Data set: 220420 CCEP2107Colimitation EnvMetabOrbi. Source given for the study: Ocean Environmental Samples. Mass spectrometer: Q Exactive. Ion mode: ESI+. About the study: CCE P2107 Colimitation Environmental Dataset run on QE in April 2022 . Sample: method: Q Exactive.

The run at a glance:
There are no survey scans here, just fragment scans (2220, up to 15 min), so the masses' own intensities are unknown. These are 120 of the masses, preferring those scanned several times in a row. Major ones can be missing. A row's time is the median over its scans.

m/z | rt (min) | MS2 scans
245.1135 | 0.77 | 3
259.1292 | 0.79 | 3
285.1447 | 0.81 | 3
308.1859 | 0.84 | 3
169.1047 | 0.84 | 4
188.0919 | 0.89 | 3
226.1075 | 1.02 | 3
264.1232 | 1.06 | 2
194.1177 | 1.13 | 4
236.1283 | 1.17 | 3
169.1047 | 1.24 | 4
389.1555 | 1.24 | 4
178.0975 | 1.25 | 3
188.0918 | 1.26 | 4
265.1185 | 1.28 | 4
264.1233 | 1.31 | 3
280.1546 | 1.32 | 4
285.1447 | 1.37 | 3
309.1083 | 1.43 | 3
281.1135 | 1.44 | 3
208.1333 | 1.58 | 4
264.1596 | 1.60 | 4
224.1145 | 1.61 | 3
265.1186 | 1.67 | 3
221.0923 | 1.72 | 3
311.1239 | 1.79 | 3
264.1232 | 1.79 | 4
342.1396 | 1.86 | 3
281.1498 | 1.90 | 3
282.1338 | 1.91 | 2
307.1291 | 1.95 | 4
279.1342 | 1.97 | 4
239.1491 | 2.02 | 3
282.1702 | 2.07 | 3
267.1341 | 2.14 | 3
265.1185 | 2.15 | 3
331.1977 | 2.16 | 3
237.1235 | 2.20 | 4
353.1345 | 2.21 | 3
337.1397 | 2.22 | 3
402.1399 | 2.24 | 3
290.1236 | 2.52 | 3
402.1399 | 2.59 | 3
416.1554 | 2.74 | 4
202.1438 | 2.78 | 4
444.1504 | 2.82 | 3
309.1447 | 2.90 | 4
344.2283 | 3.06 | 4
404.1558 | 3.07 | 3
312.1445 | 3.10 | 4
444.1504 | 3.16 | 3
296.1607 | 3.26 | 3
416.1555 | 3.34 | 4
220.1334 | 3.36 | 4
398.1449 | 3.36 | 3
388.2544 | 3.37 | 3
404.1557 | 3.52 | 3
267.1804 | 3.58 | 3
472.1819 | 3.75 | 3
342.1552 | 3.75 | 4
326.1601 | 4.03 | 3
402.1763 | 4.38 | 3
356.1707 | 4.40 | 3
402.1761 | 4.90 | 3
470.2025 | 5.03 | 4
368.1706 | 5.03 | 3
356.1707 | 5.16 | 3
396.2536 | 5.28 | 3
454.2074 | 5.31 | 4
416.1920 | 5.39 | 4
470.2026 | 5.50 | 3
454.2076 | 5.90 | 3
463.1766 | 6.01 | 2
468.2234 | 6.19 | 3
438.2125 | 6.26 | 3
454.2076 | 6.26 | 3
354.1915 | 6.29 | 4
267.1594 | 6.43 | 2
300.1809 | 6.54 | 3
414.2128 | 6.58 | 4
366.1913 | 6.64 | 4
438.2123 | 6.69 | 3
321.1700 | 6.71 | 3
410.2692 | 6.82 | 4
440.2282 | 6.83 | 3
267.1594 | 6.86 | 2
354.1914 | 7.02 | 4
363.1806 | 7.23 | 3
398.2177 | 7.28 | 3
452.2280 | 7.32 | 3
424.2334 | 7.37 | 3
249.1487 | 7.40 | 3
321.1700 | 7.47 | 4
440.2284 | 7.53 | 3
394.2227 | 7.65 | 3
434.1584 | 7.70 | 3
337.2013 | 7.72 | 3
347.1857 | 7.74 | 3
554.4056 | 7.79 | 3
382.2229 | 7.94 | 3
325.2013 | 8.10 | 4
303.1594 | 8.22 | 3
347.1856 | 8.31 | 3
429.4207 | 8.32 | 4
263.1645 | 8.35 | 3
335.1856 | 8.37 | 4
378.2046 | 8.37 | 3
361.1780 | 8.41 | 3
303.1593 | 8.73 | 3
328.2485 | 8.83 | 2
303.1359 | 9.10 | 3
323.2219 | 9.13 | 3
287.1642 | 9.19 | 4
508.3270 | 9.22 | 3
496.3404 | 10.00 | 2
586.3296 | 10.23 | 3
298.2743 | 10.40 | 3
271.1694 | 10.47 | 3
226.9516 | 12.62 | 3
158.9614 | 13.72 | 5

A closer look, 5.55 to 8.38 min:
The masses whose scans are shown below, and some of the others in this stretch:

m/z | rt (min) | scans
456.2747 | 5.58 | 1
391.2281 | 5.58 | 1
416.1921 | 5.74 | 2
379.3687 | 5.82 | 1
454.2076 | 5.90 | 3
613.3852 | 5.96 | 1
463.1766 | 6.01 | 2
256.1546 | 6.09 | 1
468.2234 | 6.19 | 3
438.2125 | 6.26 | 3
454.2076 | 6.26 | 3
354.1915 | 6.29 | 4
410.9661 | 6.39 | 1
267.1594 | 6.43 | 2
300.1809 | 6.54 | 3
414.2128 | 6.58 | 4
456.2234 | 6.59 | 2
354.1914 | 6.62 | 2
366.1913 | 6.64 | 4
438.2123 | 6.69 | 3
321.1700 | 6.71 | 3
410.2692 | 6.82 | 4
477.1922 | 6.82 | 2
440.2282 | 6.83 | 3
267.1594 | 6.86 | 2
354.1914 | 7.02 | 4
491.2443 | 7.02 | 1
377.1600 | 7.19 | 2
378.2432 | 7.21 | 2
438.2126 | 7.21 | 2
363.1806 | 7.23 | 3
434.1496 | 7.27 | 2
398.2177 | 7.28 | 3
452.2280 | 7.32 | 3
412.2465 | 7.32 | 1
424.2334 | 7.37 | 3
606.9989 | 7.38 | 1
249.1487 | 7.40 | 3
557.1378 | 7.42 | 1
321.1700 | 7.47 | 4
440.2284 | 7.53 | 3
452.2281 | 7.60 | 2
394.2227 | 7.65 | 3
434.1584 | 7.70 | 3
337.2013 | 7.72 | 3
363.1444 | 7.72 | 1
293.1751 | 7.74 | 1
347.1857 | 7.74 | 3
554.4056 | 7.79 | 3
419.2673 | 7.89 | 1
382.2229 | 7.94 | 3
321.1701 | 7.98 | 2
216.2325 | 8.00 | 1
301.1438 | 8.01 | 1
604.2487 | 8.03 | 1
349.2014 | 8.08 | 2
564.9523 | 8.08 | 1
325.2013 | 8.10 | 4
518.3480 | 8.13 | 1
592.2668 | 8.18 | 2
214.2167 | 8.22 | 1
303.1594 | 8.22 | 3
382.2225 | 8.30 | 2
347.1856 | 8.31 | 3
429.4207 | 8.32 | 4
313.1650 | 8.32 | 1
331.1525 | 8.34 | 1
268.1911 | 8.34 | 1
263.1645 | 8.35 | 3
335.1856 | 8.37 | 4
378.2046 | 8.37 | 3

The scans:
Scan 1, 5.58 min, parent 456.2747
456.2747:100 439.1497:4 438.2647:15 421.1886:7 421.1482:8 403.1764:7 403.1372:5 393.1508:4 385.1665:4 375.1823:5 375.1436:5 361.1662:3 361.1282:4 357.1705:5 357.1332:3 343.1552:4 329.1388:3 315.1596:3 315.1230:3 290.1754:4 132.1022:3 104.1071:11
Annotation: The ion is C27H38NO5+.
Peak formulas, by exact mass: 104.1071: C5H14NO+; 132.1022: C6H14NO2+; 290.1754: C17H24NO3+; 315.1230: C18H19O5+; 315.1596: C19H23O4+; 329.1388: C19H21O5+; 343.1552: C20H23O5+; 357.1705: C21H25O5+ (C6H13N lost); 438.2647: C27H36NO4+ (H2O lost); 456.2747: C27H38NO5+ (precursor)

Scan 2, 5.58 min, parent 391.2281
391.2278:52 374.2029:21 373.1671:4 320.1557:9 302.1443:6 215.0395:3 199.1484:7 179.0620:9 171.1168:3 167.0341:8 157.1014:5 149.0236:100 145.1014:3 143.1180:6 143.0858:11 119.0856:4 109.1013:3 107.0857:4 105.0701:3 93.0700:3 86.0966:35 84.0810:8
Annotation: Losses from the precursor: NH3 to 374.2029. Fragments with one fitting formula: 157.1014 C12H13+, 143.1180 C7H15N2O+, 143.0858 C11H11+, 86.0966 C5H12N+, 84.0810 C5H10N+. No formula scored well. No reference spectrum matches.

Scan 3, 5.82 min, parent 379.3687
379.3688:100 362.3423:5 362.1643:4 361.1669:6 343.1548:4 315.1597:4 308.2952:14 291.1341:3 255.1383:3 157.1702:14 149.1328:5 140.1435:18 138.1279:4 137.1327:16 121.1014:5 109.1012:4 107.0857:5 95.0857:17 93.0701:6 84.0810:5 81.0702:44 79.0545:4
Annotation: C24H47N2O+; most likely C24H46N2O as [M+H]+. No structure assigned.
Peak formulas, by exact mass: 79.0545: C6H7+; 81.0702: C6H9+; 84.0810: C5H10N+; 93.0701: C7H9+; 95.0857: C7H11+; 107.0857: C8H11+; 109.1012: C8H13+; 121.1014: C9H13+; 137.1327: C10H17+; 138.1279: C9H16N+; 140.1435: C9H18N+; 149.1328: C11H17+; 157.1702: C9H21N2+; 308.2952: C20H38NO+ (C4H9N lost); 362.3423: C24H44NO+ (NH3 lost); 379.3688: C24H47N2O+ (precursor)

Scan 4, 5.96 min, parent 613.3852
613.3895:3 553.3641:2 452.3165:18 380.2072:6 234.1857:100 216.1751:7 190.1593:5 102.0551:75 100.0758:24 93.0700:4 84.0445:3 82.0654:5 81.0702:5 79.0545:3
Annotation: Tentative composition C35H53N2O7+.
Peak formulas, by exact mass: 81.0702: C6H9+; 82.0654: C5H8N+; 100.0758: C5H10NO+; 102.0551: C4H8NO2+; 190.1593: C13H20N+; 216.1751: C15H22N+; 234.1857: C15H24NO+; 380.2072: C20H30NO6+; 452.3165: C29H42NO3+; 613.3895: C35H53N2O7+ (precursor)

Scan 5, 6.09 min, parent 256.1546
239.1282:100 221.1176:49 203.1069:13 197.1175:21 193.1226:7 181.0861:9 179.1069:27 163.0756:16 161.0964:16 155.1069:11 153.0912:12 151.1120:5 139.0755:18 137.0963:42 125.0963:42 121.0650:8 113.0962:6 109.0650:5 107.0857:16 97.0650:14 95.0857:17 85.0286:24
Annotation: The ion is C13H22NO4+.
Peak formulas, by exact mass: 85.0286: C4H5O2+; 95.0857: C7H11+; 97.0650: C6H9O+; 107.0857: C8H11+; 109.0650: C7H9O+; 113.0962: C7H13O+; 121.0650: C8H9O+; 125.0963: C8H13O+; 137.0963: C9H13O+; 139.0755: C8H11O2+; 151.1120: C10H15O+; 153.0912: C9H13O2+; 155.1069: C9H15O2+; 161.0964: C11H13O+; 163.0756: C10H11O2+; 179.1069: C11H15O2+ (C2H7NO2 lost); 181.0861: C10H13O3+ (C3H9NO lost); 193.1226: C12H17O2+ (CH5NO2 lost); 197.1175: C11H17O3+ (C2H5NO lost); 203.1069: C13H15O2+ (2 H2O + NH3 lost); 221.1176: C13H17O3+ (H2O + NH3 lost); 239.1282: C13H19O4+ (NH3 lost)

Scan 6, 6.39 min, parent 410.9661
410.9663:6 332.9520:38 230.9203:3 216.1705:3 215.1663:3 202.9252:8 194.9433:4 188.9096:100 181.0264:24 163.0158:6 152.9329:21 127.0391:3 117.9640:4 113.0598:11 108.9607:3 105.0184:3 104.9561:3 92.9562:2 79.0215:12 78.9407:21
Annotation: Reads as inorganic or metal-containing ion.

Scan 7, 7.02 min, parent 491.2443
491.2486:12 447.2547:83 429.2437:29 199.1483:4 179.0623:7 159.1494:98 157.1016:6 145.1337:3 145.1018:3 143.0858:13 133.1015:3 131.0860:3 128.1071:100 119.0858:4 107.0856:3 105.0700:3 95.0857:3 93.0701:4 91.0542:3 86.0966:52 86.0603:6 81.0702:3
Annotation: Losses from the precursor: CO2 to 447.2547. Fragments with one fitting formula: 159.1494 C8H19N2O+, 157.1016 C12H13+, 143.0858 C11H11+, 128.1071 C7H14NO+, 86.0966 C5H12N+, 86.0603 C4H8NO+. No formula scored well. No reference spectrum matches.

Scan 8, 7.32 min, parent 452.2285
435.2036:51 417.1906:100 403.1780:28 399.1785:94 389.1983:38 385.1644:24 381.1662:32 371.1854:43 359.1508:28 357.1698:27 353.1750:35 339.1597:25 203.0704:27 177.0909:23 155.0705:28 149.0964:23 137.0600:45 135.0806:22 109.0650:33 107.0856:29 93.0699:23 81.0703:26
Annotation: C23H34NO8+; most likely C23H30O8 as [M+NH4]+. No structure assigned.
Peak formulas, by exact mass: 81.0703: C6H9+; 93.0699: C7H9+; 107.0856: C8H11+; 109.0650: C7H9O+; 135.0806: C9H11O+; 137.0600: C8H9O2+; 149.0964: C10H13O+; 155.0705: C8H11O3+; 177.0909: C11H13O2+; 203.0704: C12H11O3+; 339.1597: C21H23O4+; 353.1750: C22H25O4+; 357.1698: C21H25O5+; 371.1854: C22H27O5+; 385.1644: C22H25O6+; 417.1906: C23H29O7+ (H2O + NH3 lost)

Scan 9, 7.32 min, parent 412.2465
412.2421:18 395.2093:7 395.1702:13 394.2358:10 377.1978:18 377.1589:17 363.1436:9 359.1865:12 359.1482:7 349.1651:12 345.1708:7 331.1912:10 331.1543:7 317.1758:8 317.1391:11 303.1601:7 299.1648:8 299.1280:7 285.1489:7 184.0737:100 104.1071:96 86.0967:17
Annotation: LPC 10:0, C18H38NO7P, [M+H]+; lysophosphatidylcholine by its class-specific fragments. The spectrum gives chain length, not branching or attachment site.
Peak formulas, by exact mass: 86.0967: C5H12N+; 104.1071: C5H14NO+; 184.0737: C5H15NO4P+; 394.2358: C18H37NO6P+ (H2O lost); 412.2421: C18H39NO7P+ (precursor)

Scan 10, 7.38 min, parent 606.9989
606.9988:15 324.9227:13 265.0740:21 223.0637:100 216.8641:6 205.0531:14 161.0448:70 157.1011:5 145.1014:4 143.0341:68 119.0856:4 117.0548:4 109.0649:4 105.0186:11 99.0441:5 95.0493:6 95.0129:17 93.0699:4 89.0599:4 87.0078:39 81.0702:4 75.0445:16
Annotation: Fragments with one fitting formula: 161.0448 C6H9O5+, 157.1011 C12H13+, 143.0341 C6H7O4+, 105.0186 C3H5O4+, 95.0493 C6H7O+, 95.0129 C5H3O2+, 87.0078 C3H3O3+, 75.0445 C3H7O2+. No formula scored well. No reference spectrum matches.

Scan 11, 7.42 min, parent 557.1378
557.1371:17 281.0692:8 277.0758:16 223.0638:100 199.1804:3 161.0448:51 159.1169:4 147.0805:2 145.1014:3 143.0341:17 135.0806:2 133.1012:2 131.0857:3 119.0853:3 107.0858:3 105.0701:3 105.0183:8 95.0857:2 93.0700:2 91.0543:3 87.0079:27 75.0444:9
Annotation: Fragments with one fitting formula: 161.0448 C6H9O5+, 143.0341 C6H7O4+, 105.0183 C3H5O4+, 87.0079 C3H3O3+, 75.0444 C3H7O2+. Candidate ion formulas, none certain: C30H25N2O7S+, score 0.12. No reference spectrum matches.

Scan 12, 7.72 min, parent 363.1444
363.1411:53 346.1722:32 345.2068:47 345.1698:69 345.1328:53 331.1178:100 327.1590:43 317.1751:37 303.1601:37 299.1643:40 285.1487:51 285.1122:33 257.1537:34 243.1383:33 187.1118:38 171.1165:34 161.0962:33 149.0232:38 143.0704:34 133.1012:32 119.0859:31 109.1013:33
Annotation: Tentative composition C19H23O7+.
Peak formulas, by exact mass: 109.1013: C8H13+; 119.0859: C9H11+; 133.1012: C10H13+; 143.0704: C7H11O3+; 149.0232: C8H5O3+; 161.0962: C11H13O+; 171.1165: C13H15+; 187.1118: C13H15O+; 243.1383: C16H19O2+; 257.1537: C17H21O2+; 285.1122: C17H17O4+ (C2H6O3 lost); 285.1487: C18H21O3+ (CH2O4 lost); 331.1178: C18H19O6+ (CH4O lost); 345.1328: C19H21O6+ (H2O lost); 363.1411: C19H23O7+ (precursor)

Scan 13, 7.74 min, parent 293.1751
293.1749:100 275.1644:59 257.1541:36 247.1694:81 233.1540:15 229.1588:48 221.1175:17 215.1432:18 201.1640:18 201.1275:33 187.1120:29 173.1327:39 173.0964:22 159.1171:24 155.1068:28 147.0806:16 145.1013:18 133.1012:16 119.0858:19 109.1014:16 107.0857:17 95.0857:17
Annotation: Level 3: related to the [M+H]+ ion of Damsin, C=C1C(=O)OC2C1CCC(C)C1CCC(=O)C12C, with +C2H4O (+44.0262 Da). 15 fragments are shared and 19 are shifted. Likely C17H24O4, observed as [M+H]+. The link is tentative.
Peak formulas, by exact mass: 95.0857: C7H11+; 107.0857: C8H11+; 119.0858: C9H11+; 133.1012: C10H13+; 145.1013: C11H13+; 147.0806: C10H11O+; 159.1171: C12H15+; 173.0964: C12H13O+; 187.1120: C13H15O+; 201.1275: C14H17O+ (C3H8O3 lost); 215.1432: C15H19O+ (C2H6O3 lost); 229.1588: C16H21O+ (CH2O2 + H2O lost); 233.1540: C15H21O2+ (C2H4O2 lost); 247.1694: C16H23O2+ (CH2O2 lost); 257.1541: C17H21O2+ (2 H2O lost); 275.1644: C17H23O3+ (H2O lost); 293.1749: C17H25O4+ (precursor)

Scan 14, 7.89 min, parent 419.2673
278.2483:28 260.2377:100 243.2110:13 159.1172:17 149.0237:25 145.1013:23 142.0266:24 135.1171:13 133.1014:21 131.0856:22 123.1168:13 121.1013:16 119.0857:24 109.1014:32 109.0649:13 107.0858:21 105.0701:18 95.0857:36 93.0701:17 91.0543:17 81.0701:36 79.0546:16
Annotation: C20H40N2O5P+; most likely C20H39N2O5P as [M+H]+. No structure assigned.
Ranked candidates for C20H39N2O5P [M+H]+: 0.18 CCCCCCCC=CC=CCCC=CC(O)C(N)COP(=O)(O)OCCN (in silico); 0.82 not listed
Peak formulas, by exact mass: 79.0546: C6H7+; 81.0701: C6H9+; 91.0543: C7H7+; 93.0701: C7H9+; 95.0857: C7H11+; 105.0701: C8H9+; 107.0858: C8H11+; 109.0649: C7H9O+; 109.1014: C8H13+; 119.0857: C9H11+; 121.1013: C9H13+; 123.1168: C9H15+; 131.0856: C10H11+; 133.1014: C10H13+; 135.1171: C10H15+; 142.0266: C2H9NO4P+; 145.1013: C11H13+; 159.1172: C12H15+; 243.2110: C18H27+; 260.2377: C18H30N+; 278.2483: C18H32NO+

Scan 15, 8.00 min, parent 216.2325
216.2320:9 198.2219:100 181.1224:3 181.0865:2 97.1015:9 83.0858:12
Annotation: A weak lead: SPB 13:0;O, C13H29NO, [M+H]+.
Peak formulas, by exact mass: 83.0858: C6H11+; 97.1015: C7H13+; 198.2219: C13H28N+ (H2O lost); 216.2320: C13H30NO+ (precursor)

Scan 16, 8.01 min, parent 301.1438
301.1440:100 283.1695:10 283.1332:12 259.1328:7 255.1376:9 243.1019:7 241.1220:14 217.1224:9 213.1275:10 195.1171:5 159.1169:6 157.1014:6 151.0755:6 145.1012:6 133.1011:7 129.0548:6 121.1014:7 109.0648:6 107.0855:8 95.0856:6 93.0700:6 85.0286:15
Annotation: The ion is C18H21O4+.
Peak formulas, by exact mass: 85.0286: C4H5O2+; 93.0700: C7H9+; 95.0856: C7H11+; 107.0855: C8H11+; 109.0648: C7H9O+; 121.1014: C9H13+; 129.0548: C6H9O3+; 133.1011: C10H13+; 145.1012: C11H13+; 151.0755: C9H11O2+; 157.1014: C12H13+; 159.1169: C12H15+; 195.1171: C15H15+; 213.1275: C15H17O+ (C3H4O3 lost); 217.1224: C14H17O2+ (C4H4O2 lost); 241.1220: C16H17O2+ (C2H4O2 lost); 243.1019: C15H15O3+ (C3H6O lost); 255.1376: C17H19O2+ (CH2O2 lost); 259.1328: C16H19O3+ (C2H2O lost); 283.1332: C18H19O3+ (H2O lost); 301.1440: C18H21O4+ (precursor)

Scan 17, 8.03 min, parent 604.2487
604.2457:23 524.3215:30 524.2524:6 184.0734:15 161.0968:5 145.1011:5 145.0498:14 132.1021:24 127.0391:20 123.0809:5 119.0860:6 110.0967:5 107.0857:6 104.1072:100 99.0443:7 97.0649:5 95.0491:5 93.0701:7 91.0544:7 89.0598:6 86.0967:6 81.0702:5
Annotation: Fragments with one fitting formula: 145.1011 C11H13+, 145.0498 C6H9O4+, 132.1021 C6H14NO2+, 127.0391 C6H7O3+, 123.0809 C8H11O+, 119.0860 C9H11+, 110.0967 C7H12N+, 107.0857 C8H11+, 104.1072 C5H14NO+, 99.0443 C5H7O2+, 97.0649 C6H9O+, 95.0491 C6H7O+, 93.0701 C7H9+, 91.0544 C7H7+, 89.0598 C4H9O2+, 86.0967 C5H12N+. No formula scored well. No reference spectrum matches.

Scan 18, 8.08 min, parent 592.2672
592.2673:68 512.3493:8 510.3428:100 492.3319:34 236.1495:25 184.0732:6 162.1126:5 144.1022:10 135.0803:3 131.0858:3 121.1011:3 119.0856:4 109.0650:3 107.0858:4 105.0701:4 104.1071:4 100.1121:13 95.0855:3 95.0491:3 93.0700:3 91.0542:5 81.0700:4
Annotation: Fragments with one fitting formula: 144.1022 C7H14NO2+, 100.1121 C6H14N+. No formula scored well. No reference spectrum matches.

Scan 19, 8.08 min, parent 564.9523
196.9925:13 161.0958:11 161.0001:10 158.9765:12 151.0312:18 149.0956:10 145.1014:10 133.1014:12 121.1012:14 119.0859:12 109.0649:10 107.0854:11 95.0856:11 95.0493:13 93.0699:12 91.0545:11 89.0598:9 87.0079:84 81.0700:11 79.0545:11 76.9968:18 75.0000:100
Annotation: Fragments with one fitting formula: 161.0958 C11H13O+, 145.1014 C11H13+, 133.1014 C10H13+, 121.1012 C9H13+, 119.0859 C9H11+, 109.0649 C7H9O+, 107.0854 C8H11+, 95.0856 C7H11+, 95.0493 C6H7O+, 93.0699 C7H9+, 91.0545 C7H7+, 89.0598 C4H9O2+, 87.0079 C3H3O3+, 81.0700 C6H9+, 79.0545 C6H7+. No formula scored well. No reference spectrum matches.

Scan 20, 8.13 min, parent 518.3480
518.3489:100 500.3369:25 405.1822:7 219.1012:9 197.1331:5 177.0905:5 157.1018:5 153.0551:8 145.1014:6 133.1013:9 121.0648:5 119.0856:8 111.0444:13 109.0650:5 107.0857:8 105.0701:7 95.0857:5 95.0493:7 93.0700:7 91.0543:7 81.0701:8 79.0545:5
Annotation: The ion is C30H48NO6+.
Peak formulas, by exact mass: 79.0545: C6H7+; 81.0701: C6H9+; 91.0543: C7H7+; 93.0700: C7H9+; 95.0493: C6H7O+; 95.0857: C7H11+; 105.0701: C8H9+; 107.0857: C8H11+; 109.0650: C7H9O+; 111.0444: C6H7O2+; 119.0856: C9H11+; 121.0648: C8H9O+; 133.1013: C10H13+; 145.1014: C11H13+; 153.0551: C8H9O3+; 157.1018: C12H13+; 177.0905: C11H13O2+; 197.1331: C15H17+; 219.1012: C13H15O3+; 500.3369: C30H46NO5+ (H2O lost); 518.3489: C30H48NO6+ (precursor)

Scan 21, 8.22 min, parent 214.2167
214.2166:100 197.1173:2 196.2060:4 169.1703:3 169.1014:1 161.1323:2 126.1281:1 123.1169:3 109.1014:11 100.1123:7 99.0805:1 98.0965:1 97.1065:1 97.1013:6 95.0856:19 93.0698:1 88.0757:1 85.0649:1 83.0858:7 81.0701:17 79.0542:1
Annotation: C13H28NO+; most likely C13H27NO as [M+H]+. No structure assigned.
Ranked candidates for C13H27NO [M+H]+: 0.23 2-aminotridec-4-en-1-ol, CCCCCCCCC=CCC(N)CO; 0.13 13-aminotridecan-2-one, CC(=O)CCCCCCCCCCCN; 0.08 11-(oxiran-2-yl)undecan-1-amine, NCCCCCCCCCCCC1CO1; 0.56 not listed
Peak formulas, by exact mass: 79.0542: C6H7+; 81.0701: C6H9+; 83.0858: C6H11+; 85.0649: C5H9O+; 88.0757: C4H10NO+; 93.0698: C7H9+; 95.0856: C7H11+; 97.1013: C7H13+; 98.0965: C6H12N+; 99.0805: C6H11O+; 100.1123: C6H14N+; 109.1014: C8H13+; 126.1281: C8H16N+ (C5H12O lost); 196.2060: C13H26N+ (H2O lost); 214.2166: C13H28NO+ (precursor)

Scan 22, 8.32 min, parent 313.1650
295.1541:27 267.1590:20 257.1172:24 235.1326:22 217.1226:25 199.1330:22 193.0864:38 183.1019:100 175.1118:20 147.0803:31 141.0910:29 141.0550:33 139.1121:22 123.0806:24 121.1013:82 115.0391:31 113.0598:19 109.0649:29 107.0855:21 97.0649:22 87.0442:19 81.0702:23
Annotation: The ion is C16H25O6+.
Peak formulas, by exact mass: 81.0702: C6H9+; 87.0442: C4H7O2+; 97.0649: C6H9O+; 107.0855: C8H11+; 109.0649: C7H9O+; 113.0598: C6H9O2+; 115.0391: C5H7O3+; 121.1013: C9H13+; 123.0806: C8H11O+; 139.1121: C9H15O+; 141.0550: C7H9O3+; 141.0910: C8H13O2+; 147.0803: C10H11O+; 175.1118: C12H15O+; 183.1019: C10H15O3+; 193.0864: C11H13O3+; 199.1330: C11H19O3+; 217.1226: C14H17O2+; 235.1326: C14H19O3+ (C2H6O3 lost); 267.1590: C15H23O4+ (CH2O2 lost); 295.1541: C16H23O5+ (H2O lost)

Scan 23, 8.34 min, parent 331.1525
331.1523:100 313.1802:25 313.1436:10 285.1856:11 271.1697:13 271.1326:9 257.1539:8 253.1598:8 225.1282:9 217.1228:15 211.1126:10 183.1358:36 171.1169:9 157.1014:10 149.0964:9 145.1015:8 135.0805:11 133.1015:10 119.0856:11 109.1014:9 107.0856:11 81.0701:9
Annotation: C17H24NaO5+; most likely C17H24O5 as [M+Na]+. No structure assigned.
Peak formulas, by exact mass: 81.0701: C6H9+; 107.0856: C8H11+; 109.1014: C8H13+; 119.0856: C9H11+; 133.1015: C10H13+; 135.0805: C9H11O+; 145.1015: C11H13+; 149.0964: C10H13O+; 157.1014: C12H13+; 171.1169: C13H15+; 183.1358: C9H20NaO2+; 211.1126: C15H15O+; 217.1228: C14H17O2+; 225.1282: C16H17O+; 257.1539: C17H21O2+; 271.1326: C17H19O3+; 331.1523: C17H24NaO5+ (precursor)

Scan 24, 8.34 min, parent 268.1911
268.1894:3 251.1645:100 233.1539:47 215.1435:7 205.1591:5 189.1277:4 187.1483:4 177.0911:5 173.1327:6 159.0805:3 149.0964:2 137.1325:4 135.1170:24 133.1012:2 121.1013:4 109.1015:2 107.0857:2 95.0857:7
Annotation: C15H26NO3+; most likely C15H22O3 as [M+NH4]+. No structure assigned.
Peak formulas, by exact mass: 95.0857: C7H11+; 135.1170: C10H15+; 137.1325: C10H17+; 173.1327: C13H17+; 187.1483: C14H19+; 205.1591: C14H21O+ (CH5NO2 lost); 215.1435: C15H19O+ (2 H2O + NH3 lost); 233.1539: C15H21O2+ (H2O + NH3 lost); 251.1645: C15H23O3+ (NH3 lost); 268.1894: C15H26NO3+ (precursor)

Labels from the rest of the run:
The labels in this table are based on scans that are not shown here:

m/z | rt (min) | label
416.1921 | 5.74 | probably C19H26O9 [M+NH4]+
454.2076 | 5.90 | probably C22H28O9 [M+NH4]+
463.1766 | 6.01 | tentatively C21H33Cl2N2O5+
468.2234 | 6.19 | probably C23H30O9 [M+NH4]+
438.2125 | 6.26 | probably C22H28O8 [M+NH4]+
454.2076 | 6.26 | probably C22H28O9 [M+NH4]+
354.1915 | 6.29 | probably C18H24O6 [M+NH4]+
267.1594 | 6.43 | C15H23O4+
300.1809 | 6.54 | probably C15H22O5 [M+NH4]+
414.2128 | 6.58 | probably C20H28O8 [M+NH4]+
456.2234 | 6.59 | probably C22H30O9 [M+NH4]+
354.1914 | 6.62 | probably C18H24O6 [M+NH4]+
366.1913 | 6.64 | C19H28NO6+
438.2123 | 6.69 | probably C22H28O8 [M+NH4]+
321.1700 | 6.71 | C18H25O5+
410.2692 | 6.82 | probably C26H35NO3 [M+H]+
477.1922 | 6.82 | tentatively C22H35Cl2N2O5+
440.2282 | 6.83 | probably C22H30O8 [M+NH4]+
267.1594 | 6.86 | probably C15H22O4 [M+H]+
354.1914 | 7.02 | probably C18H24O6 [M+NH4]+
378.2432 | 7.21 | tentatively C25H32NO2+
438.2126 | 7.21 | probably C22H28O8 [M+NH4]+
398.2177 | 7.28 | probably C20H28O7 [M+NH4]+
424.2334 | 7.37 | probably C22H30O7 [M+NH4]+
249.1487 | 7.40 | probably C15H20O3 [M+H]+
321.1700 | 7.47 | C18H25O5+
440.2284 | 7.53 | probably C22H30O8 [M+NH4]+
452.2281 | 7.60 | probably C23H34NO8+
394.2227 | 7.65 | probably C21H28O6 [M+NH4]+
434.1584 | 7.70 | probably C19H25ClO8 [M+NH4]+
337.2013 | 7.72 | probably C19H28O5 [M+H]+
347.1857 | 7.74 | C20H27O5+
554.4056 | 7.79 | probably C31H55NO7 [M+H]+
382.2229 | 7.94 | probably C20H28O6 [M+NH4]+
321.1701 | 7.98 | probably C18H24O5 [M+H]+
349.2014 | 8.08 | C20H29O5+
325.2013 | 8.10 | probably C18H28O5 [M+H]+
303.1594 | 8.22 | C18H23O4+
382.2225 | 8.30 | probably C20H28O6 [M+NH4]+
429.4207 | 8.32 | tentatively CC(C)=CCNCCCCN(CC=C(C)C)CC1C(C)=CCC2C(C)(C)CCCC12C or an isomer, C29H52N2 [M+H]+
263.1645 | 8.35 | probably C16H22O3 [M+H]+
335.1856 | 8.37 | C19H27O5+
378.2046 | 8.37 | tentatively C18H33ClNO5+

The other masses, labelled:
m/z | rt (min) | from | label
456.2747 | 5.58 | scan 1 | C27H38NO5+
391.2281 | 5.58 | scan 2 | unassigned
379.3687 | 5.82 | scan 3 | probably C24H46N2O [M+H]+
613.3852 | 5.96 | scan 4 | tentatively C35H53N2O7+
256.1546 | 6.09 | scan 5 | C13H22NO4+
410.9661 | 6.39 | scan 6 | probably an inorganic or metal-containing ion
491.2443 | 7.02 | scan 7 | unassigned
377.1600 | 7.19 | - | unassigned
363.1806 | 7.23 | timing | probably [M+H-H2O]+ of the molecule that gives 398.2177 (C20H28O7)
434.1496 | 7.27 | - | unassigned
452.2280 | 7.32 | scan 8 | probably C23H30O8 [M+NH4]+
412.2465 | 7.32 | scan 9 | LPC 10:0, C18H38NO7P [M+H]+
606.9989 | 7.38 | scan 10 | unassigned
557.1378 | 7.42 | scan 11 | unassigned
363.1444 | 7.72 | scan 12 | tentatively C19H23O7+
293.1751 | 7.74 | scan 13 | probably C17H24O4 [M+H]+
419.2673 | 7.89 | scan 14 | probably C20H39N2O5P [M+H]+
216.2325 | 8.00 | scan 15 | tentatively SPB 13:0;O, C13H29NO [M+H]+
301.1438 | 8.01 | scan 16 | C18H21O4+
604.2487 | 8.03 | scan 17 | unassigned
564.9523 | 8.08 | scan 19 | unassigned
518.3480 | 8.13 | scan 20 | C30H48NO6+
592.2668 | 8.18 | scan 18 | unassigned
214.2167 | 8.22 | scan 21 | probably C13H27NO [M+H]+
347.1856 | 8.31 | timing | probably [M+H-H2O]+ of the molecule that gives 382.2225 (C20H28O6)
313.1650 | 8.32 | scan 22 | C16H25O6+
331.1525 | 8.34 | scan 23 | probably C17H24O5 [M+Na]+
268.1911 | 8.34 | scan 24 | probably C15H22O3 [M+NH4]+

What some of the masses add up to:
- At 7.28 min, 2 masses probably come from one molecule, C20H28O7: 398.2177 [M+NH4]+ and 363.1806 [M+H-H2O]+.
- At 8.30 min, 2 masses probably come from one molecule, C20H28O6: 382.2225 [M+NH4]+ and 347.1856 [M+H-H2O]+.